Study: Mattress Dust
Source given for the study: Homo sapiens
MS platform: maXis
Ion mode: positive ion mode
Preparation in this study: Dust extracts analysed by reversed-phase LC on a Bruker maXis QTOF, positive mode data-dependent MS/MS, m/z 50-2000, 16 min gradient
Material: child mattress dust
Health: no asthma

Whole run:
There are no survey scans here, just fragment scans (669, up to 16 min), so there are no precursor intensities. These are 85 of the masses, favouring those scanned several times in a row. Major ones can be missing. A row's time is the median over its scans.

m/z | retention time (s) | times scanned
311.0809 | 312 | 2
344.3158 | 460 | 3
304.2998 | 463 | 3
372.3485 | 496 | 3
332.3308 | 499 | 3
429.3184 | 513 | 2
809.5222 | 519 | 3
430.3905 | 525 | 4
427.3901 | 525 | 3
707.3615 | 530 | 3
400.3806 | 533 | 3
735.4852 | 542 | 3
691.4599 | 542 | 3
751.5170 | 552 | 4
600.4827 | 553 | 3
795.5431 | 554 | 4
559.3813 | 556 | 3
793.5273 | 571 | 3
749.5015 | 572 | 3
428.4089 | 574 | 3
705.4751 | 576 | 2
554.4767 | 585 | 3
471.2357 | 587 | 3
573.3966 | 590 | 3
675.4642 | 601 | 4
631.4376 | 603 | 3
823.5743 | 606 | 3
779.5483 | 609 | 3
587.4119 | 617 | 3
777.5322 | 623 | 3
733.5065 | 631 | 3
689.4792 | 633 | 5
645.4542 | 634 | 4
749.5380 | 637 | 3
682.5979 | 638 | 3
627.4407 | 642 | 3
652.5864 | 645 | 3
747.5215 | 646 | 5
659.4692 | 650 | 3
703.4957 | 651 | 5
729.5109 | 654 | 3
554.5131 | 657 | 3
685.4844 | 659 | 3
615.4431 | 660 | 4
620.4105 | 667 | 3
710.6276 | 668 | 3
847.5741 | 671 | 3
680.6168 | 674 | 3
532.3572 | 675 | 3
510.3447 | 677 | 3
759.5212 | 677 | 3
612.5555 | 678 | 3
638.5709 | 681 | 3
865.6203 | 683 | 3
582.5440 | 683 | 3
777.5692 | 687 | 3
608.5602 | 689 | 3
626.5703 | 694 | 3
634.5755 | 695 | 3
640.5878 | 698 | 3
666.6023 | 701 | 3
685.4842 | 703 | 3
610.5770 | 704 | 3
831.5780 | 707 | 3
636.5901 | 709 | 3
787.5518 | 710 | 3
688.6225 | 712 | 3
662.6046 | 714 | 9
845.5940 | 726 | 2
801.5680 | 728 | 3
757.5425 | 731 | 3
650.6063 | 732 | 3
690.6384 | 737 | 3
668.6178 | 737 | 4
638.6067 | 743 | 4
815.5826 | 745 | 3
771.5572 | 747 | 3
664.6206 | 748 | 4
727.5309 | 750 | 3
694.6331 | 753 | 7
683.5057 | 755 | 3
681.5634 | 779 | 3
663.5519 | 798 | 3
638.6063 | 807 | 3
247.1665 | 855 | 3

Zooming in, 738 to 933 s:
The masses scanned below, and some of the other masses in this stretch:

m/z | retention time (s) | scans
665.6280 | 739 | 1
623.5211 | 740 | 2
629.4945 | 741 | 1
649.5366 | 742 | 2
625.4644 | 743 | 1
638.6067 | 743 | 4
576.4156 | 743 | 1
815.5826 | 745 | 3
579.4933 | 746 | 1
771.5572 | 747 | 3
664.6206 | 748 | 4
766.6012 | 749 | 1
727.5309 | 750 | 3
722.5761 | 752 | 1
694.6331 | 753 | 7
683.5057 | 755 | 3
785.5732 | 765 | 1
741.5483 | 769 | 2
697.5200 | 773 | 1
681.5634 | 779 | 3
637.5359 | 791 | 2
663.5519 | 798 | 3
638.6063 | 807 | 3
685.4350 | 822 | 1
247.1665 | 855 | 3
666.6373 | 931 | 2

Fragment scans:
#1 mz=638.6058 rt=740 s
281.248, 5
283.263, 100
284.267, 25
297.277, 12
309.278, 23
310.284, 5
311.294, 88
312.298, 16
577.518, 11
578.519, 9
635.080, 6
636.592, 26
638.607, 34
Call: Tentative composition C40H80NO4+. This scan alone may not settle the call. Confidence 0.83.
Peak formulas, by exact mass:
  638.607 precursor
  311.294 C20H39O2+
  309.278 C20H37O2+
  297.277 C19H37O2+
  283.263 C18H35O2+
  281.248 C18H33O2+

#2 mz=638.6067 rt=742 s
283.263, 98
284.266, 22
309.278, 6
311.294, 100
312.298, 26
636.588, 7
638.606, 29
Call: Tentative composition C40H80NO4+. Confidence 0.85.
Peak formulas, by exact mass:
  638.606 precursor
  311.294 C20H39O2+
  309.278 C20H37O2+
  283.263 C18H35O2+

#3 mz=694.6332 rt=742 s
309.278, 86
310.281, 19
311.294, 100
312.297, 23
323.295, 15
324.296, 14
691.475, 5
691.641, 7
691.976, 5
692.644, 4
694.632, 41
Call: Tentative composition C43H84NO5+. Confidence 0.59.
Peak formulas, by exact mass:
  694.632 precursor
  323.295 C21H39O2+
  311.294 C20H39O2+
  309.278 C20H37O2+
Structure candidates for C43H84NO5 [M]+, most likely first:
  CCCCCCCCC=CCCCCCCCC(=O)OCC[N+](C)(CCO)CCOC(=O)CCCCCCCCCCCCCCCCC (0.48)
  something else (0.52)

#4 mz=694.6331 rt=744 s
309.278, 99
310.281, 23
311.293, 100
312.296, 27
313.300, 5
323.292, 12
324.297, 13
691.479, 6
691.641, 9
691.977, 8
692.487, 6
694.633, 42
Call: Tentative composition C43H84NO5+. Confidence 0.59.
Peak formulas, by exact mass:
  694.633 precursor
  323.292 C21H39O2+
  311.293 C20H39O2+
  309.278 C20H37O2+
Structure candidates for C43H84NO5 [M]+, most likely first:
  CCCCCCCCC=CCCCCCCCC(=O)OCC[N+](C)(CCO)CCOC(=O)CCCCCCCCCCCCCCCCC (0.48)
  something else (0.52)

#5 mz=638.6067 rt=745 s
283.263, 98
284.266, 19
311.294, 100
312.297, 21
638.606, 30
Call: Tentative composition C40H80NO4+. Confidence 0.85.
Peak formulas, by exact mass:
  638.606 precursor
  311.294 C20H39O2+
  283.263 C18H35O2+

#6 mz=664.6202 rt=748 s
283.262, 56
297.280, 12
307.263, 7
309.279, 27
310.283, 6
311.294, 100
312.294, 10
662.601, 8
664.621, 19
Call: Likely formula C42H82NO4 ([M]+, ion C42H82NO4+). Confidence 0.76.
Peak formulas, by exact mass:
  664.621 precursor
  311.294 C20H39O2+
  309.279 C20H37O2+
  307.263 C20H35O2+
  297.280 C19H37O2+
  283.262 C18H35O2+
Structure candidates for C42H82NO4 [M]+, most likely first:
  CCCCCCCCC=CCCCCCCCC(=O)OCC[N+](C)(C)CCOC(=O)CCCCCCCCCCCCCCCCC (in silico) (0.16)
  something else (0.84)

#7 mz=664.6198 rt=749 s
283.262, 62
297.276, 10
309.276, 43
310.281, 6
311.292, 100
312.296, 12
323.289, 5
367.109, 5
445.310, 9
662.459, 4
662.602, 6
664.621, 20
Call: Likely formula C42H82NO4 ([M]+, ion C42H82NO4+). Confidence 0.75.
Peak formulas, by exact mass:
  664.621 precursor
  311.292 C20H39O2+
  309.276 C20H37O2+
  297.276 C19H37O2+
  283.262 C18H35O2+
Structure candidates for C42H82NO4 [M]+, most likely first:
  CCCCCCCCC=CCCCCCCCC(=O)OCC[N+](C)(C)CCOC(=O)CCCCCCCCCCCCCCCCC (in silico) (0.16)
  something else (0.84)

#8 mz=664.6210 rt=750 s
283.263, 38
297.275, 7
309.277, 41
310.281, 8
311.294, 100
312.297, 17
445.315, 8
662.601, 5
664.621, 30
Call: Likely formula C42H82NO4 ([M]+, ion C42H82NO4+). This scan alone may not settle the call. Confidence 0.70.
Peak formulas, by exact mass:
  664.621 precursor
  311.294 C20H39O2+
  309.277 C20H37O2+
  283.263 C18H35O2+
Structure candidates for C42H82NO4 [M]+, most likely first:
  CCCCCCCCC=CCCCCCCCC(=O)OCC[N+](C)(C)CCOC(=O)CCCCCCCCCCCCCCCCC (in silico) (0.10)
  something else (0.90)

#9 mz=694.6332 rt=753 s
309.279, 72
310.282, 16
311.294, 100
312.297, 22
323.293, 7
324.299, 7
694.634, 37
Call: Tentative composition C43H84NO5+. Confidence 0.59.
Peak formulas, by exact mass:
  694.634 precursor
  323.293 C21H39O2+
  311.294 C20H39O2+
  309.279 C20H37O2+
Structure candidates for C43H84NO5 [M]+, most likely first:
  CCCCCCCCC=CCCCCCCCC(=O)OCC[N+](C)(CCO)CCOC(=O)CCCCCCCCCCCCCCCCC (0.48)
  something else (0.52)

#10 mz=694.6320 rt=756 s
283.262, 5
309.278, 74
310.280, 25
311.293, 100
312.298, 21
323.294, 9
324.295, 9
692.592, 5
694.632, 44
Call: Tentative composition C43H84NO5+. Confidence 0.59.
Peak formulas, by exact mass:
  694.632 precursor
  323.294 C21H39O2+
  311.293 C20H39O2+
  309.278 C20H37O2+
  283.262 C18H35O2+
Structure candidates for C43H84NO5 [M]+, most likely first:
  CCCCCCCCC=CCCCCCCCC(=O)OCC[N+](C)(CCO)CCOC(=O)CCCCCCCCCCCCCCCCC (0.48)
  something else (0.52)

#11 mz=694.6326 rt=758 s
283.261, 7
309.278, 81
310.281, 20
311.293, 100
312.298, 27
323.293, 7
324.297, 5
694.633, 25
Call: Tentative composition C43H84NO5+. Confidence 0.59.
Peak formulas, by exact mass:
  694.633 precursor
  323.293 C21H39O2+
  311.293 C20H39O2+
  309.278 C20H37O2+
  283.261 C18H35O2+
Structure candidates for C43H84NO5 [M]+, most likely first:
  CCCCCCCCC=CCCCCCCCC(=O)OCC[N+](C)(CCO)CCOC(=O)CCCCCCCCCCCCCCCCC (0.48)
  something else (0.52)

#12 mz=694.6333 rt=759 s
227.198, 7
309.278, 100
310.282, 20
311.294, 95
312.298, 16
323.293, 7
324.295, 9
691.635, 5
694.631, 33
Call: Tentative composition C43H84NO5+.
Peak formulas, by exact mass:
  694.631 precursor
  323.293 C21H39O2+
  311.294 C20H39O2+
  309.278 C20H37O2+
  227.198 C14H27O2+

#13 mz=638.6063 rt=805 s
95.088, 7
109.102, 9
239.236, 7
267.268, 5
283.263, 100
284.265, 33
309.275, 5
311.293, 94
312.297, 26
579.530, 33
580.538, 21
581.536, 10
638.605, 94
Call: Tentative composition C40H80NO4+. Confidence 0.85.
Peak formulas, by exact mass:
  638.605 precursor
  579.530 C37H71O4+
  311.293 C20H39O2+
  309.275 C20H37O2+
  283.263 C18H35O2+
  267.268 C18H35O+
  239.236 C16H31O+
  109.102 C8H13+

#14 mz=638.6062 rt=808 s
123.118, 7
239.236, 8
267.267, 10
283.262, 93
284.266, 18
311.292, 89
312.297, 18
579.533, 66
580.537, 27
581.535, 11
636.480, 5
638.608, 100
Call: Tentative composition C40H80NO4+. Confidence 0.84.
Peak formulas, by exact mass:
  638.608 precursor
  579.533 C37H71O4+
  311.292 C20H39O2+
  283.262 C18H35O2+
  267.267 C18H35O+
  239.236 C16H31O+
  123.118 C9H15+

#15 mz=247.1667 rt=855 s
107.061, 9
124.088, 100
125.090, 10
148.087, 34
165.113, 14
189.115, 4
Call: Tentative composition C12H19N6+. Confidence 0.74.
Peak formulas, by exact mass:
  189.115 C10H13N4+
  165.113 C8H13N4+
  148.087 C8H10N3+
  124.088 C6H10N3+
  107.061 C6H7N2+

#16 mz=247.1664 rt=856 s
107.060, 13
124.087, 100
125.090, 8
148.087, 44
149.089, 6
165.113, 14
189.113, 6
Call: Tentative composition C12H19N6+. Confidence 0.74.
Peak formulas, by exact mass:
  189.113 C10H13N4+
  165.113 C8H13N4+
  148.087 C8H10N3+
  124.087 C6H10N3+
  107.060 C6H7N2+

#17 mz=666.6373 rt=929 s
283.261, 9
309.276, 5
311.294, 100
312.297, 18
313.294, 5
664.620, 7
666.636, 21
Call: Tentative composition C42H84NO4+. Confidence 0.64.
Peak formulas, by exact mass:
  666.636 precursor
  311.294 C20H39O2+
  309.276 C20H37O2+
  283.261 C18H35O2+

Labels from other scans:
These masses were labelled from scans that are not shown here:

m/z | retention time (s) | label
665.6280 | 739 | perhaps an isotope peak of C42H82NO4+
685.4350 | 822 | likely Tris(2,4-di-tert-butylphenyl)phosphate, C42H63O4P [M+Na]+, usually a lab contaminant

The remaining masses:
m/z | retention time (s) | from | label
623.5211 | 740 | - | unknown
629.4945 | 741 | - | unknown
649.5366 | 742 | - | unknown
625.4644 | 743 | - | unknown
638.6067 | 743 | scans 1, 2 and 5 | tentatively C40H80NO4+
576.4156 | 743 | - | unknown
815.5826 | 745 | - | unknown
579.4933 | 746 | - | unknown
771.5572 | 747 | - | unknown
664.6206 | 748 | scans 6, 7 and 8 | probably C42H82NO4 [M]+
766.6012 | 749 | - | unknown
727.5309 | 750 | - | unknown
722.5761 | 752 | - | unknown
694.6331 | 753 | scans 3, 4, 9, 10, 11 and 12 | tentatively C43H84NO5+
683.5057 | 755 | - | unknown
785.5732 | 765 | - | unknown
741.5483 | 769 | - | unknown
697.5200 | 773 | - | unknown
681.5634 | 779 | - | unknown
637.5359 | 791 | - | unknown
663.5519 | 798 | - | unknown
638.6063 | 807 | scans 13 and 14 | tentatively C40H80NO4+
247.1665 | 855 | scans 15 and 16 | tentatively C12H19N6+
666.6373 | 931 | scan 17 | tentatively C42H84NO4+